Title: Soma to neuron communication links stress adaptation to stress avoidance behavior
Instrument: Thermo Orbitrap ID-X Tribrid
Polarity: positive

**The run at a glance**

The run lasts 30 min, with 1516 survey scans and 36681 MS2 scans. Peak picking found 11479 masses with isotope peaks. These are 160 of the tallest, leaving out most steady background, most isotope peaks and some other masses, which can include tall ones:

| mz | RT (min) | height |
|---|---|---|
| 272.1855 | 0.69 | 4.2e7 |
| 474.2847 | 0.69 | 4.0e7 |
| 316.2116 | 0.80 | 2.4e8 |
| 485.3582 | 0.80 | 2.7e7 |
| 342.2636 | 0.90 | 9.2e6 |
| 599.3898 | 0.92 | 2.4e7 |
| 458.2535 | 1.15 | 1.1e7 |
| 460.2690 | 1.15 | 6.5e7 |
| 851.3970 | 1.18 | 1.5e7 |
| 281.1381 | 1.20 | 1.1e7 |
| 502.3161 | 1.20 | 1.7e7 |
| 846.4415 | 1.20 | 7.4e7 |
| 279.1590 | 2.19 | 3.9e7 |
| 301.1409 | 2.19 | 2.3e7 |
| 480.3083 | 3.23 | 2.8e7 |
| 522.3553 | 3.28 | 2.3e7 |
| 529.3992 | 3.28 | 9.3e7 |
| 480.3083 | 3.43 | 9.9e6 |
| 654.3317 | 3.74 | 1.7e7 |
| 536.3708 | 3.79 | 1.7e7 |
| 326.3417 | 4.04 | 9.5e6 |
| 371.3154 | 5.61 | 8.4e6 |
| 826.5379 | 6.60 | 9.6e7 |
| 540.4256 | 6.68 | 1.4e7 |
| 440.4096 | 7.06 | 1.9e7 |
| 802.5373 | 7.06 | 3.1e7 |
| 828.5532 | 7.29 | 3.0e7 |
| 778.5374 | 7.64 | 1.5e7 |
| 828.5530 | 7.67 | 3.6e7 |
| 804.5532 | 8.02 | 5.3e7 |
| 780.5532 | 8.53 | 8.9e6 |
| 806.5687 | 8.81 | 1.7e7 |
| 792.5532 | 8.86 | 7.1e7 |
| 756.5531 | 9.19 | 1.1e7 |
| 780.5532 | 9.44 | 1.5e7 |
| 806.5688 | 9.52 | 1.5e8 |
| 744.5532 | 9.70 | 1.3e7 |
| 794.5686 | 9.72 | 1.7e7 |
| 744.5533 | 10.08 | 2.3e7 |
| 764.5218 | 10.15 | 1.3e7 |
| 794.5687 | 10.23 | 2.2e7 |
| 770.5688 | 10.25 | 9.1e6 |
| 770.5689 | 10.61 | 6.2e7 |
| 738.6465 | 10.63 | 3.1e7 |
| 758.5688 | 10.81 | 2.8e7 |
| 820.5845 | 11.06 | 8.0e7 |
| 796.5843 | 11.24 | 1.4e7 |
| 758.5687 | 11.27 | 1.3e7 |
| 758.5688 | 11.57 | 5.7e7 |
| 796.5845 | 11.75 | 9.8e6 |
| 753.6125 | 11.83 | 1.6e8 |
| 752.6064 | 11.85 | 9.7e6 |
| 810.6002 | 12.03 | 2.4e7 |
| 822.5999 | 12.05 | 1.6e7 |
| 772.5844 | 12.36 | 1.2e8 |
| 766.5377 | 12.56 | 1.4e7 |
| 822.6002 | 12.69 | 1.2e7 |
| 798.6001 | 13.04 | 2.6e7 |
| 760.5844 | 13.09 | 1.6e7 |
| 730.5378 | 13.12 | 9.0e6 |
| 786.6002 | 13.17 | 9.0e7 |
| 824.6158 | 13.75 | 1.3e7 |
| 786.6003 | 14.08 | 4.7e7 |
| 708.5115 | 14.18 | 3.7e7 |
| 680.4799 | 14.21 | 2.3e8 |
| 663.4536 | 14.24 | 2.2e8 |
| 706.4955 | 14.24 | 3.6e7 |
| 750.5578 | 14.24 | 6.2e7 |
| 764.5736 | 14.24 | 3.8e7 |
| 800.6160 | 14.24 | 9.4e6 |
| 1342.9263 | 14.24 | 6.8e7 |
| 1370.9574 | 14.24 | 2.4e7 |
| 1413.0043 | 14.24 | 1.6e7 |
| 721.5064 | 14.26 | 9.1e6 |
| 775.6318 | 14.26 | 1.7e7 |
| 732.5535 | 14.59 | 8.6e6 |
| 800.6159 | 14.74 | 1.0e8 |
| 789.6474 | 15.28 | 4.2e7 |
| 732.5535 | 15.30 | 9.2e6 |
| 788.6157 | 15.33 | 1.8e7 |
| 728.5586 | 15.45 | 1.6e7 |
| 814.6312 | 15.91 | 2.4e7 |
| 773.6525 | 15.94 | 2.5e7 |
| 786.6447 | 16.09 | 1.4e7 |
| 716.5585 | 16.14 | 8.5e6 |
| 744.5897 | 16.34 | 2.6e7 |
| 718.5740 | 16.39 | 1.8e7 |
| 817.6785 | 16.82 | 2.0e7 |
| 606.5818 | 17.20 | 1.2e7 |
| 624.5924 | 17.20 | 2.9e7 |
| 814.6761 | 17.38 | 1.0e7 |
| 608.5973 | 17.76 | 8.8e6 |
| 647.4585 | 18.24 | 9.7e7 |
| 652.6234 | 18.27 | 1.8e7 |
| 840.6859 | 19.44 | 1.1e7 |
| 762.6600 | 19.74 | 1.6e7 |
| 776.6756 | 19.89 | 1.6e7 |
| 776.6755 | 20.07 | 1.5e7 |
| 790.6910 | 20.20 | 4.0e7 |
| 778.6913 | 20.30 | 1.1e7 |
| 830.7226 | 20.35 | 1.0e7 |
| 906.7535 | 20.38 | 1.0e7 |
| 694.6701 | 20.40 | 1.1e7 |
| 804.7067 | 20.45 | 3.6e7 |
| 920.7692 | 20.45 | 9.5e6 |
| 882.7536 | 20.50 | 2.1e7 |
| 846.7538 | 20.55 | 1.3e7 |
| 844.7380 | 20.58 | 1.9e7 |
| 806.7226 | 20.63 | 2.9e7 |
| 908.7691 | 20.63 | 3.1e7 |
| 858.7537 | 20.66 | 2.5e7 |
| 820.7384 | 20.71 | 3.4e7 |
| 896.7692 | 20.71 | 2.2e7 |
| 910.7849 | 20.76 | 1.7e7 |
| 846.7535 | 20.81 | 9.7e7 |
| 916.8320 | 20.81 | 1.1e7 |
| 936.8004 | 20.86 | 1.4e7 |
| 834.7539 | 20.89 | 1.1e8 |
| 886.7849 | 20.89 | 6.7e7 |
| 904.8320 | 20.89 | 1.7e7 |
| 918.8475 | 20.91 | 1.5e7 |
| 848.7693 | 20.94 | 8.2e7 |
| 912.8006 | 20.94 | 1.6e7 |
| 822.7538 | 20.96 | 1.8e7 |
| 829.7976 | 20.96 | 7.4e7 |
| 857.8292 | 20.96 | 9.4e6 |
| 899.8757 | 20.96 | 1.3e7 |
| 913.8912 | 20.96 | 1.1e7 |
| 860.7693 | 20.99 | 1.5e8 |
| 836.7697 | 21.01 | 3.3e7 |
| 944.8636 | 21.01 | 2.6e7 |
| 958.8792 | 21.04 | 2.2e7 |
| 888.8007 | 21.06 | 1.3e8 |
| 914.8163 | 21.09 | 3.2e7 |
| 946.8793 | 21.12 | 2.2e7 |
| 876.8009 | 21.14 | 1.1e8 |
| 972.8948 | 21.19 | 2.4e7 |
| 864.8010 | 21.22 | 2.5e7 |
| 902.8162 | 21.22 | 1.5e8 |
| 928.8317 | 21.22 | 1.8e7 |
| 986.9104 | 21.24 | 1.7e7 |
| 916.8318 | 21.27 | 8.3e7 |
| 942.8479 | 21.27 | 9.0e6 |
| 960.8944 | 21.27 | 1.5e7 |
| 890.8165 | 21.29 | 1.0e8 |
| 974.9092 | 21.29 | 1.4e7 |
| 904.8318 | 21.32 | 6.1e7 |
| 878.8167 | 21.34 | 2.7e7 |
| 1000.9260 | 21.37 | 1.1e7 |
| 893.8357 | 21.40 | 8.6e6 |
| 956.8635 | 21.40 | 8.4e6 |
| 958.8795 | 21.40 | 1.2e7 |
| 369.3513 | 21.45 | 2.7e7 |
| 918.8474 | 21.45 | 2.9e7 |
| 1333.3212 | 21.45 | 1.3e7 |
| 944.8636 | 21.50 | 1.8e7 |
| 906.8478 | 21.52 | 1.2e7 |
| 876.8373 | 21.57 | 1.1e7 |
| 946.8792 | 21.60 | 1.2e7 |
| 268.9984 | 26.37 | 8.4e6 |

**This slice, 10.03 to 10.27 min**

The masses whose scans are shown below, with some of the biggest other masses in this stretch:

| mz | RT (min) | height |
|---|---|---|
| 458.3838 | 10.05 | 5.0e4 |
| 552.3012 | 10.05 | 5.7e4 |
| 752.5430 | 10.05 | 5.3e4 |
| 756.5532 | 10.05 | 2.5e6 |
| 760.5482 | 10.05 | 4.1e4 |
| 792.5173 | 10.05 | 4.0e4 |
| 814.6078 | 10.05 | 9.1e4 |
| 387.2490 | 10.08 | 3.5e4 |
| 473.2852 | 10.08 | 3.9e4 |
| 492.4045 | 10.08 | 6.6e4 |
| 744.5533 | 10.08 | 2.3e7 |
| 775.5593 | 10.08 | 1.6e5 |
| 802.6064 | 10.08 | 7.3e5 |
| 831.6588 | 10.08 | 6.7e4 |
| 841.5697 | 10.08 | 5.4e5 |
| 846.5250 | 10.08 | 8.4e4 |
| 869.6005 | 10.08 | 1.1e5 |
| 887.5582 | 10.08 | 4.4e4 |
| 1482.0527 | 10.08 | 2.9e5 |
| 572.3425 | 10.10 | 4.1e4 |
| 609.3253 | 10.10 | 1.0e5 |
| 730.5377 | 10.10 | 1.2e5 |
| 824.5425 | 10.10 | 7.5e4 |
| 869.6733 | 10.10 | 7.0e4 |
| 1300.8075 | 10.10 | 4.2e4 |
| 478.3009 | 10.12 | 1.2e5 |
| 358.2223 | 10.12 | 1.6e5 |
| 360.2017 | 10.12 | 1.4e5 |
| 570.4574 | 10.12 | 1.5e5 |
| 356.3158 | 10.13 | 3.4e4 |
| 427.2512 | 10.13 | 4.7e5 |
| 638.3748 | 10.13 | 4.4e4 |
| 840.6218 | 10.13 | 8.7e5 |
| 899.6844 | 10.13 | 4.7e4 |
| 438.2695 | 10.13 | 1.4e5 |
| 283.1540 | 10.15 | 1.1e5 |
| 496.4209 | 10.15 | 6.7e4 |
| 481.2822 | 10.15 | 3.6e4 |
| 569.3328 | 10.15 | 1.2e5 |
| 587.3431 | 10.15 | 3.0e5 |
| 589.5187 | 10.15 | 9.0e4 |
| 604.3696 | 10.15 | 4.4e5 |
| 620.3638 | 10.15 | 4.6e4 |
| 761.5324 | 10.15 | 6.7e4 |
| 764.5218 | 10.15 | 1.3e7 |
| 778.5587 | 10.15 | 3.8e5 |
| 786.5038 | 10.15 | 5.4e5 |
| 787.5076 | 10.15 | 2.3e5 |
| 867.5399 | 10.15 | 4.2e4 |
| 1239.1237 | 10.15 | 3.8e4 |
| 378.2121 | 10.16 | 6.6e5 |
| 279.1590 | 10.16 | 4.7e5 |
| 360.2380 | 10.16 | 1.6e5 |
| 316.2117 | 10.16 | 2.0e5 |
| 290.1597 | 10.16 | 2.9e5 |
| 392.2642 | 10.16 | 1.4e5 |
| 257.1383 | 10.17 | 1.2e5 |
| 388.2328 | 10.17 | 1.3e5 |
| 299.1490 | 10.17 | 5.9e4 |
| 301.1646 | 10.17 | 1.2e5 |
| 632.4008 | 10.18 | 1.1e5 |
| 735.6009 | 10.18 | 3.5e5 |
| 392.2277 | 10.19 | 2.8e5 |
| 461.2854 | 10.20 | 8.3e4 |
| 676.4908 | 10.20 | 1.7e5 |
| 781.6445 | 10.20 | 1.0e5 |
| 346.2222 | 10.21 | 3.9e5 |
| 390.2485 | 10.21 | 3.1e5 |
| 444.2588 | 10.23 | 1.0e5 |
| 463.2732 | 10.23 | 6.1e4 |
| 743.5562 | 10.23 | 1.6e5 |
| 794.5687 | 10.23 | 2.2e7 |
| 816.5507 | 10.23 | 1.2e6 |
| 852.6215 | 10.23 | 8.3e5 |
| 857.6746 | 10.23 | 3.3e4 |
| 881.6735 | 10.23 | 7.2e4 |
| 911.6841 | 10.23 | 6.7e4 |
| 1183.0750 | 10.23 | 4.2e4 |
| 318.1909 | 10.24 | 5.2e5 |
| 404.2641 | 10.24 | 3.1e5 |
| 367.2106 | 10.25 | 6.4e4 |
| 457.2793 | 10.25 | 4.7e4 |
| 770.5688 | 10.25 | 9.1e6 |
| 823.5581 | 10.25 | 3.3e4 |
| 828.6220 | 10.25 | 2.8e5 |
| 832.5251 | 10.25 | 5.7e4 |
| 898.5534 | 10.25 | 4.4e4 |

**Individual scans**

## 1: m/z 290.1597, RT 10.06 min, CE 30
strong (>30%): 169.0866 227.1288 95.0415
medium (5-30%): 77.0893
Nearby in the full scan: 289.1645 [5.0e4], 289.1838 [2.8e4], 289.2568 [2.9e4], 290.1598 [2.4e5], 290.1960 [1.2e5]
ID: Ion formula probably C13H24NO6+. A better scan would help confirm this.
Peak formulas, by exact mass:
- 169.0866 = C9H13O3+

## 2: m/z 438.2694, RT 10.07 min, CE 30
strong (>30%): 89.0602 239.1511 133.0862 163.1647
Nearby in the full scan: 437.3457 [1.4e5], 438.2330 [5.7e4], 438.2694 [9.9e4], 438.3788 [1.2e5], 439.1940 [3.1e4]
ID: Ion formula probably C20H40NO9+. The call may need more than this one scan. The spectrum may be mixed.
Peak formulas, by exact mass:
- 89.0602 = C4H9O2+
- 133.0862 = C6H13O3+
- 239.1511 = C13H21NO3+•

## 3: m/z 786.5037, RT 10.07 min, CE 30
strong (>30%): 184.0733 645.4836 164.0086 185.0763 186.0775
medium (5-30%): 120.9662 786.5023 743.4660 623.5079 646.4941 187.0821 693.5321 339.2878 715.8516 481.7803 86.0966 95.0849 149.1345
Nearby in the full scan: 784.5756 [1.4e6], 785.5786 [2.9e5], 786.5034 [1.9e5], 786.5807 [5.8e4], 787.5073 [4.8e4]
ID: Ion formula probably C43H74NNaO8P+. Likely class: Glycerophospholipids.
Peak formulas, by exact mass:
- 86.0966 = C5H12N+
- 95.0849 = C7H11+
- 164.0086 = C2H8NNaO4P+
- 645.4836 = C41H66NaO4+
- 786.5023 = precursor

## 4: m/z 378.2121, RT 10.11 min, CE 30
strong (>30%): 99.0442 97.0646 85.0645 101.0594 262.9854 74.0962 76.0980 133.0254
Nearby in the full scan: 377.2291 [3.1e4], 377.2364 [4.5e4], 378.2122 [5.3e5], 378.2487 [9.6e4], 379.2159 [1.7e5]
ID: Composition C17H32NO8+; not identified further. A better scan would help confirm this.
Peak formulas, by exact mass:
- 85.0645 = C5H9O+
- 97.0646 = C6H9O+
- 99.0442 = C5H7O2+
- 101.0594 = C5H9O2+

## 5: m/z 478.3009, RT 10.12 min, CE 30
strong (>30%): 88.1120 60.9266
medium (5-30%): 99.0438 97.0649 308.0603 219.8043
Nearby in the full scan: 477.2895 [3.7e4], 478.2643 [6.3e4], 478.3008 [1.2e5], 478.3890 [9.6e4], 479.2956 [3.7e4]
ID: By mass alone: 99.0438 C5H7O2+, 97.0649 C6H9O+, 88.1120 C5H14N+. No confident formula. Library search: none. The spectrum may be mixed.

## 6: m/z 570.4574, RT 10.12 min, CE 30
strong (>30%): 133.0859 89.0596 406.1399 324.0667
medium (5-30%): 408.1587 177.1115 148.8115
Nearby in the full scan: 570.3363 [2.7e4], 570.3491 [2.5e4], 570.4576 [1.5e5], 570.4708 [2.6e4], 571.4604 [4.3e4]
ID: C29H64NO9+; most likely C29H60O9 as [M+NH4]+. No structure assigned. Likely class: Organooxygen compounds. A better scan would help confirm this.
Peak formulas, by exact mass:
- 89.0596 = C4H9O2+
- 133.0859 = C6H13O3+
- 177.1115 = C8H17O4+
Candidates for C29H60O9 [M+NH4]+, with the chance of each:
- CCCCCCCCCCCCCOCCOCCOCCOCCOCCOCCOCCOCCO (29%)
- CC(C)CCCCCCCCCCOCCOCCOCCOCCOCCOCCOCCOCCO (4%)
- CCCCCCCCCCCCOCC(C)OCCOCCOCCOCCOCCOCCOCCO (3%)
- other (64%)

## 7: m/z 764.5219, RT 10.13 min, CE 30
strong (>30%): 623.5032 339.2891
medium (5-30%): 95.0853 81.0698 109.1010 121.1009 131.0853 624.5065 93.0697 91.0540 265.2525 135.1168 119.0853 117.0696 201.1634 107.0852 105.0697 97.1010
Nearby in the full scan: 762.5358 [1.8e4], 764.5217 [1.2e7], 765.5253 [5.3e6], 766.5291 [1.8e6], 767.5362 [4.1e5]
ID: Lipid: PE 38:6 (C43H74NO8P, [M+H]+).
Peak formulas, by exact mass:
- 81.0698 = C6H9+
- 91.0540 = C7H7+
- 93.0697 = C7H9+
- 95.0853 = C7H11+
- 97.1010 = C7H13+
- 105.0697 = C8H9+
- 107.0852 = C8H11+
- 109.1010 = C8H13+
- 117.0696 = C9H9+
- 119.0853 = C9H11+
- 121.1009 = C9H13+
- 131.0853 = C10H11+
- 135.1168 = C10H15+
- 201.1634 = C15H21+
- 265.2525 = C18H33O+
- 339.2891 = C21H39O3+
- 623.5032 = C41H67O4+

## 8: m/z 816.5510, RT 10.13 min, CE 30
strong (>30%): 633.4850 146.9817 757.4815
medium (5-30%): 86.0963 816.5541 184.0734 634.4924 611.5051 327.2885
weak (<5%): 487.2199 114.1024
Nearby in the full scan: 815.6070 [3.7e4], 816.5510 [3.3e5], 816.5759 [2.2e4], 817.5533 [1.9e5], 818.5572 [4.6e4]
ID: C45H80NNaO8P+; most likely C45H80NO8P as [M+Na]+. No structure assigned. Likely class: Glycerophospholipids.
Peak formulas, by exact mass:
- 86.0963 = C5H12N+
- 146.9817 = C2H5NaO4P+
- 327.2885 = C20H39O3+
- 634.4924 = C36H70NNaO4P+
- 816.5541 = precursor

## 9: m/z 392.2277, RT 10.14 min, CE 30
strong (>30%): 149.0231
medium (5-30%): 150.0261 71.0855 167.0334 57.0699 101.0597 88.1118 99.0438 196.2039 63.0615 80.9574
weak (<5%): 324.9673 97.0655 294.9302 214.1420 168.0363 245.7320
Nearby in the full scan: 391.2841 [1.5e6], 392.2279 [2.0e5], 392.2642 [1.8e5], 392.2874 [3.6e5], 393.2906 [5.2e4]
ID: Ion formula probably C18H34NO8+. The call may need more than this one scan. The spectrum may be mixed.
Peak formulas, by exact mass:
- 57.0699 = C4H9+
- 71.0855 = C5H11+
- 97.0655 = C6H9O+
- 99.0438 = C5H7O2+
- 101.0597 = C5H9O2+
- 149.0231 = C8H5O3+
- 167.0334 = C8H7O4+

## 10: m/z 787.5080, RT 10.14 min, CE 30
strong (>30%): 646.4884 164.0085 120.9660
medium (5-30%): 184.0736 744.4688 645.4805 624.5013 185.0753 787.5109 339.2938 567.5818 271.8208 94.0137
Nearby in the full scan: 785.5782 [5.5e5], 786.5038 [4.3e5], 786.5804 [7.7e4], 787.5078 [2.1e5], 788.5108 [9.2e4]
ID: Composition C43H74NNaO8P+; not identified further. The selected precursor is its M+1 isotope peak.

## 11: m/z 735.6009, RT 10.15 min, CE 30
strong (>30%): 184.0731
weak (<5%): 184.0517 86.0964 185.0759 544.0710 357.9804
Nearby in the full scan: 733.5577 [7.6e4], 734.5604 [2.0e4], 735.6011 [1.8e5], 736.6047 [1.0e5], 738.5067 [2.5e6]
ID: Ion formula probably C40H84N2O7P+.
Peak formulas, by exact mass:
- 184.0731 = C5H15NO4P+

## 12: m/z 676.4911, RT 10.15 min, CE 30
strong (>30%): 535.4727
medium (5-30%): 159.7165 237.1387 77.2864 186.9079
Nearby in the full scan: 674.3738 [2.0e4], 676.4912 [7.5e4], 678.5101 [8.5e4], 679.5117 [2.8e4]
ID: Composition C36H71NO8P+; not identified further. Likely class: Glycerophospholipids.
Peak formulas, by exact mass:
- 535.4727 = C34H63O4+

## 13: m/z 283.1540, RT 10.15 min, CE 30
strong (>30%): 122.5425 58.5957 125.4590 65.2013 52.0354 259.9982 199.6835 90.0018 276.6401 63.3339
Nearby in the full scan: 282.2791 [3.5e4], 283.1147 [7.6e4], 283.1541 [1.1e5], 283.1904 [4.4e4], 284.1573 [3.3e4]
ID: Ion formula probably C15H23O5+. This ion alone may not settle the call. Much of the strong signal is not assigned to this ion. The spectrum may be mixed.

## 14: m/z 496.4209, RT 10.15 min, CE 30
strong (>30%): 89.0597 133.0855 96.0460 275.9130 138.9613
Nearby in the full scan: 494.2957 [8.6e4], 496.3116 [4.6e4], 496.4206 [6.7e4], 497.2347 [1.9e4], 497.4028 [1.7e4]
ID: C26H58NO7+; most likely C26H54O7 as [M+NH4]+. No structure assigned. A better scan would help confirm this.
Candidates for C26H54O7 [M+NH4]+, with the chance of each:
- 3,6,9,12,15,18-Hexaoxadotriacontan-1-ol, CCCCCCCCCCCCCCOCCOCCOCCOCCOCCOCCO (28%)
- CCCCCCCCCCCCC(C)OCCOCCOCCOCCOCCOCCO (in silico) (5%)
- other (67%)

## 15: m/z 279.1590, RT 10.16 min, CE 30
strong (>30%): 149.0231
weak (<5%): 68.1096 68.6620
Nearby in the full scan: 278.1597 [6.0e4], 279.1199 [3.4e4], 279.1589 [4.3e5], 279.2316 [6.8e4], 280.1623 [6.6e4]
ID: Composition C16H23O4+; not identified further. Likely class: Benzene and substituted derivatives. A better scan would help confirm this.
Peak formulas, by exact mass:
- 149.0231 = C8H5O3+
Candidates for C16H22O4 [M+H]+, with the chance of each:
- Dibutyl phthalate, CCCCOC(=O)c1ccccc1C(=O)OCCCC (23%)
- Diisobutyl phthalate, CC(C)COC(=O)c1ccccc1C(=O)OCC(C)C (4%)
- Octyl hydrogen phthalate, CCCCCCCCOC(=O)c1ccccc1C(=O)O (3%)
- other (70%)

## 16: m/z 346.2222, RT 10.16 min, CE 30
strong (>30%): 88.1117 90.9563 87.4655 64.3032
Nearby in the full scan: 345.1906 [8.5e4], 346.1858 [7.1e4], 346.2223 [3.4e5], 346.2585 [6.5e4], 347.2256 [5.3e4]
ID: Ion formula probably C17H32NO6+. A better scan would help confirm this. Much of the strong signal is not assigned to this ion.

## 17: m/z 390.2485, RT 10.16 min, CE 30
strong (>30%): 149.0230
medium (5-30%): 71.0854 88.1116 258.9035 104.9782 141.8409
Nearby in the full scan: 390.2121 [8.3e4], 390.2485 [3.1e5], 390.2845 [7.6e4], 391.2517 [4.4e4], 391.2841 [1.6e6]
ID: By mass alone: 88.1116 C5H14N+, 71.0854 C5H11+. No confident formula. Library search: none.

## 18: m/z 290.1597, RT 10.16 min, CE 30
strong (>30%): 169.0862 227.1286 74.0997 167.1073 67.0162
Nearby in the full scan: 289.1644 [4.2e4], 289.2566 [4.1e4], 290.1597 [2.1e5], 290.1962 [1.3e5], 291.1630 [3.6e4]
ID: Ion formula probably C13H24NO6+. A better scan would help confirm this.
Peak formulas, by exact mass:
- 167.1073 = C10H15O2+
- 169.0862 = C9H13O3+

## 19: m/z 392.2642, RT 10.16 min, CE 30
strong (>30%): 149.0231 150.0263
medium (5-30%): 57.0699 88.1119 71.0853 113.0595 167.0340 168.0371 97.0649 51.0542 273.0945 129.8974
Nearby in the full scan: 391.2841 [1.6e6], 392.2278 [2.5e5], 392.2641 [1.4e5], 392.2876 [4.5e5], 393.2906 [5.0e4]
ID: By mass alone: 113.0595 C6H9O2+, 97.0649 C6H9O+, 88.1119 C5H14N+, 71.0853 C5H11+, 57.0699 C4H9+. No confident formula. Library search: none. The spectrum may be mixed.

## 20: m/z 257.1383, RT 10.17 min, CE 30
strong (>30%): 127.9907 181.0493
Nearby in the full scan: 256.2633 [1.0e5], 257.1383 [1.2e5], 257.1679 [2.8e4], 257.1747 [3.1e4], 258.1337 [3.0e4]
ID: Ion formula probably C13H21O5+. This ion alone may not settle the call.

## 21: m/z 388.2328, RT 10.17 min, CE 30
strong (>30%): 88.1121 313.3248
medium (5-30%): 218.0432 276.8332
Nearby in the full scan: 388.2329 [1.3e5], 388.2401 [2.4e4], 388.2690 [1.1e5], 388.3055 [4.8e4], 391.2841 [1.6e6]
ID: Ion formula probably C19H34NO7+. This ion alone may not settle the call. The spectrum may be mixed.
Peak formulas, by exact mass:
- 88.1121 = C5H14N+

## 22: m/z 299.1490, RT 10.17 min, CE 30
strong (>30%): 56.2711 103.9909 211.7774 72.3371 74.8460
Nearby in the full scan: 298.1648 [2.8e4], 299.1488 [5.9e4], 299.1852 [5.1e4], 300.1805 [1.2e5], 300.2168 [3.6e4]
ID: Ion formula probably C15H23O6+. This ion alone may not settle the call. Much of the strong signal is not assigned to this ion. The spectrum may be mixed.

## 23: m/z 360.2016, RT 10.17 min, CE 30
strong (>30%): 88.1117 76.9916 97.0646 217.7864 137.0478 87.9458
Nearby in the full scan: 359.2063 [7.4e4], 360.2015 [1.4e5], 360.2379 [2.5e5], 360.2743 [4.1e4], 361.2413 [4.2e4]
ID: Composition C17H30NO7+; not identified further. This ion alone may not settle the call.
Peak formulas, by exact mass:
- 88.1117 = C5H14N+
- 97.0646 = C6H9O+
- 137.0478 = C7H7NO2+•

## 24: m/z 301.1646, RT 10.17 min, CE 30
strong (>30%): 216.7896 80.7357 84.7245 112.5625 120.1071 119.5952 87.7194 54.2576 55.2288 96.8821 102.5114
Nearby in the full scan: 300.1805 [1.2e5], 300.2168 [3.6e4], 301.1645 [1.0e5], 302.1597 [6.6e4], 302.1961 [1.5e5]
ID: Ion formula probably C15H25O6+. This ion alone may not settle the call. Much of the strong signal is not assigned to this ion.

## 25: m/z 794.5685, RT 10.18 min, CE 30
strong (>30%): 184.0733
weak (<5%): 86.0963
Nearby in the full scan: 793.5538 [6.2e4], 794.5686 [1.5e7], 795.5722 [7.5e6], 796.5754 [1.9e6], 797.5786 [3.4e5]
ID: Appears at about the same time as scan 8, and together they fit one molecule, C45H80NO8P, as [M+Na]+ there and [M+H]+ here. So this ion is probably C45H81NO8P+.
Peak formulas, by exact mass:
- 184.0733 = C5H15NO4P+

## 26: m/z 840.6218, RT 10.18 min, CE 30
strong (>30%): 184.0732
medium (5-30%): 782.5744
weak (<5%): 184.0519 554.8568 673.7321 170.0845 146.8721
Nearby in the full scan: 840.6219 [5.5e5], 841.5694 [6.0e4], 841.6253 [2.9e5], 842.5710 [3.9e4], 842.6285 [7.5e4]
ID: Ion formula probably C46H87N3O8P+. This ion alone may not settle the call.
Peak formulas, by exact mass:
- 184.0732 = C5H15NO4P+

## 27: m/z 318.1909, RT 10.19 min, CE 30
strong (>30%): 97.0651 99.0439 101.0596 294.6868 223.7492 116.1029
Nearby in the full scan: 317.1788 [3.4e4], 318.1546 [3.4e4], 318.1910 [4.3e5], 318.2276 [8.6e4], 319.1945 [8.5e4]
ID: Composition C15H28NO6+; not identified further. A better scan would help confirm this.
Peak formulas, by exact mass:
- 97.0651 = C6H9O+
- 99.0439 = C5H7O2+
- 101.0596 = C5H9O2+

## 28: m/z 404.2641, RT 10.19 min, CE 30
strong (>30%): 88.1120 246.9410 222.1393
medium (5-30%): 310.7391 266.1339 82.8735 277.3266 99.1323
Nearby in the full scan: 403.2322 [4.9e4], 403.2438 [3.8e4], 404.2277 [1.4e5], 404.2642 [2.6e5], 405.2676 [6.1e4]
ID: Ion formula probably C20H38NO7+. This ion alone may not settle the call.

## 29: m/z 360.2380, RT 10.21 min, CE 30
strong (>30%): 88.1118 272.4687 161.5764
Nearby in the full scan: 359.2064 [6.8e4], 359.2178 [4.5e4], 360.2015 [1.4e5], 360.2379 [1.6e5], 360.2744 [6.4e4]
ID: Ion formula probably C18H34NO6+. A better scan would help confirm this. Much of the strong signal is not assigned to this ion. The spectrum may be mixed.

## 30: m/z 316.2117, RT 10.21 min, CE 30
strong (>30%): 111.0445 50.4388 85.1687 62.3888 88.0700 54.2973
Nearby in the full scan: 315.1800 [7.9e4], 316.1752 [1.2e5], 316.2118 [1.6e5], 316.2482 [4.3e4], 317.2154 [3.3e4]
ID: Ion formula probably C16H30NO5+. A better scan would help confirm this. Much of the strong signal is not assigned to this ion. The spectrum may be mixed.

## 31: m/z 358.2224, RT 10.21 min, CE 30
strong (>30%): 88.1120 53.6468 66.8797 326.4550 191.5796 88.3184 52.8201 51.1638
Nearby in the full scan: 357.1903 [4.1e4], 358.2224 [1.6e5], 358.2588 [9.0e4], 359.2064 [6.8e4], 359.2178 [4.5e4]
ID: Ion formula probably C18H32NO6+. This ion alone may not settle the call. Much of the strong signal is not assigned to this ion. The spectrum may be mixed.

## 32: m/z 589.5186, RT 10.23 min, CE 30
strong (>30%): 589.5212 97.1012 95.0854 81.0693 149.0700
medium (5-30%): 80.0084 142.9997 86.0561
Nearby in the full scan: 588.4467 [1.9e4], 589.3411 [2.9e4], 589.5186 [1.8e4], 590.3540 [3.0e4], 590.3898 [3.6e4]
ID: Ion formula probably C38H69O4+. The spectrum may be mixed.

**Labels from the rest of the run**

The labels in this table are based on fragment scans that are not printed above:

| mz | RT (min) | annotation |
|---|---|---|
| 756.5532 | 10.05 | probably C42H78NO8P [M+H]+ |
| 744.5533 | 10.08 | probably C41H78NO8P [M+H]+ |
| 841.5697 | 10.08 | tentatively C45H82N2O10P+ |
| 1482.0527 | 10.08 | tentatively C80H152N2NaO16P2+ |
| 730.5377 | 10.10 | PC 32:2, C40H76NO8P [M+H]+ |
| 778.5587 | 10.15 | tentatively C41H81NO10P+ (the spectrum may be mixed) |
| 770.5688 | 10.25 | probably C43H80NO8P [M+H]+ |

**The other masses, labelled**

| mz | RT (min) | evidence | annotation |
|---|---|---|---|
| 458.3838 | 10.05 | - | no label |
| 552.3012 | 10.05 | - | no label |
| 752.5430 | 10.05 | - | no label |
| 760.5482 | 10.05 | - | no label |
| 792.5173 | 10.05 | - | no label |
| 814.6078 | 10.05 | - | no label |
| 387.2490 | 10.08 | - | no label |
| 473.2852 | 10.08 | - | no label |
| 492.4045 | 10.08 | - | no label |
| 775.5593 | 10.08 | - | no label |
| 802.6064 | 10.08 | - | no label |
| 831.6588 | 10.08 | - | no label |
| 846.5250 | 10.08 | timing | probably [M+Na]+ of the molecule that gives 841.5697 (tentatively C45H78NO10P) |
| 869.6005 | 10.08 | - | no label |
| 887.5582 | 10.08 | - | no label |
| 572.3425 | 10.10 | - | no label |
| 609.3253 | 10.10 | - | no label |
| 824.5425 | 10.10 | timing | probably [M+H]+ of the molecule that gives 841.5697 (tentatively C45H78NO10P) |
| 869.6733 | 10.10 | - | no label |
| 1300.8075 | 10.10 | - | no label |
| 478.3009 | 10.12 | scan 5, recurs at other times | no label (perhaps background, or a peak's tail) |
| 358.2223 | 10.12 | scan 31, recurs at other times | tentatively C18H32NO6+ (the spectrum may be mixed) (perhaps background, or a peak's tail) |
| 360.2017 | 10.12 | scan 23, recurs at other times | probably C17H30NO7+ (perhaps background, or a peak's tail) |
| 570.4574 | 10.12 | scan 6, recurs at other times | probably C29H60O9 [M+NH4]+ (perhaps background, or a peak's tail) |
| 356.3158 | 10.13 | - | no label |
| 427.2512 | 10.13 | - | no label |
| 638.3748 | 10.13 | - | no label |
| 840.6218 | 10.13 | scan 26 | tentatively C46H87N3O8P+ |
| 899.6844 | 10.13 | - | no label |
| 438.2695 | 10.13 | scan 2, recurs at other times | tentatively C20H40NO9+ (the spectrum may be mixed) (perhaps background, or a peak's tail) |
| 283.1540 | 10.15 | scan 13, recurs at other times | tentatively C15H23O5+ (the spectrum may be mixed) (perhaps background, or a peak's tail) |
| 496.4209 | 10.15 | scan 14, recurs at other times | probably C26H54O7 [M+NH4]+ (perhaps background, or a peak's tail) |
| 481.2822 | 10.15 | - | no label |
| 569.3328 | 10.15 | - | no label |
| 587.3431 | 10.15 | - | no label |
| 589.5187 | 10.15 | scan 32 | tentatively C38H69O4+ (the spectrum may be mixed) |
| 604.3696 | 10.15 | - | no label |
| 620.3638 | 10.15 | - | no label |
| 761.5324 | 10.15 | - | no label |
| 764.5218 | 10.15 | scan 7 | PE 38:6, C43H74NO8P [M+H]+ |
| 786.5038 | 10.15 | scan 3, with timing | probably [M+Na]+ of the molecule that gives 764.5218 (PE 38:6) |
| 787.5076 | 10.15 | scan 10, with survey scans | probably an isotope peak of 786.5038 |
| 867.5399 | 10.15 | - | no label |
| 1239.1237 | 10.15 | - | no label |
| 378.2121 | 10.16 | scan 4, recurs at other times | probably C17H32NO8+ (perhaps background, or a peak's tail) |
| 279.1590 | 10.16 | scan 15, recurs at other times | probably C16H23O4+ (perhaps background, or a peak's tail) |
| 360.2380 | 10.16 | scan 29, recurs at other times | tentatively C18H34NO6+ (the spectrum may be mixed) (perhaps background, or a peak's tail) |
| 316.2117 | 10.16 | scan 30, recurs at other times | tentatively C16H30NO5+ (the spectrum may be mixed) (perhaps background, or a peak's tail) |
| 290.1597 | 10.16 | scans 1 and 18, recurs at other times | tentatively C13H24NO6+ (perhaps background, or a peak's tail) |
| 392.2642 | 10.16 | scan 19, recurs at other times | no label (perhaps background, or a peak's tail) |
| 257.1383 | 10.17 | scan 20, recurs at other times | tentatively C13H21O5+ (perhaps background, or a peak's tail) |
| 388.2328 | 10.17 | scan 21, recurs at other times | tentatively C19H34NO7+ (the spectrum may be mixed) (perhaps background, or a peak's tail) |
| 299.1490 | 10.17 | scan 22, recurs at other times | tentatively C15H23O6+ (the spectrum may be mixed) (perhaps background, or a peak's tail) |
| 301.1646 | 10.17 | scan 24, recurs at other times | tentatively C15H25O6+ (the spectrum may be mixed) (perhaps background, or a peak's tail) |
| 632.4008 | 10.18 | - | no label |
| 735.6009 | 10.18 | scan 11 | tentatively C40H84N2O7P+ |
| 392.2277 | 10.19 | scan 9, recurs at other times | tentatively C18H34NO8+ (the spectrum may be mixed) (perhaps background, or a peak's tail) |
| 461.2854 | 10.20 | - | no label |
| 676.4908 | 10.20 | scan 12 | C36H71NO8P+ |
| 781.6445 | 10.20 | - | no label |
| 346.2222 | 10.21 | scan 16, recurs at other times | tentatively C17H32NO6+ (the spectrum may be mixed) (perhaps background, or a peak's tail) |
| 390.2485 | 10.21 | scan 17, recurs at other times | no label (perhaps background, or a peak's tail) |
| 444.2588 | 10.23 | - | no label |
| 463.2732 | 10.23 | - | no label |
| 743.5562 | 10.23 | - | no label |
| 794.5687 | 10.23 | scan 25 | probably C45H80NO8P [M+H]+ |
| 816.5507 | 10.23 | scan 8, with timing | probably [M+Na]+ of the molecule that gives 794.5687 (C45H80NO8P) |
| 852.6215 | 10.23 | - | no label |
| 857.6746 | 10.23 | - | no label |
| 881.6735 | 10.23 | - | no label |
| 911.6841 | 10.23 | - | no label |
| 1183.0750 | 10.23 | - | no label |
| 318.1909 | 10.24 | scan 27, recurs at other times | probably C15H28NO6+ (perhaps background, or a peak's tail) |
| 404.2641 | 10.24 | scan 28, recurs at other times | tentatively C20H38NO7+ (perhaps background, or a peak's tail) |
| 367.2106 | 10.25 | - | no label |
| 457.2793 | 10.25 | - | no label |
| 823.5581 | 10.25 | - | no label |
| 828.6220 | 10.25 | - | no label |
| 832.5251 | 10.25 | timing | probably [M+K]+ of the molecule that gives 794.5687 (C45H80NO8P) |
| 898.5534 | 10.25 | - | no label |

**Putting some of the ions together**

- At 10.08 min, 3 masses probably come from one molecule, C45H78NO10P: 841.5697 [M+NH4]+, 824.5425 [M+H]+ and 846.5250 [M+Na]+.
- At 10.15 min, 2 masses probably come from one molecule, PE 38:6 (C43H74NO8P): 764.5218 [M+H]+ and 786.5038 [M+Na]+.
- At 10.23 min, 3 masses probably come from one molecule, C45H80NO8P: 794.5687 [M+H]+, 816.5507 [M+Na]+ and 832.5251 [M+K]+.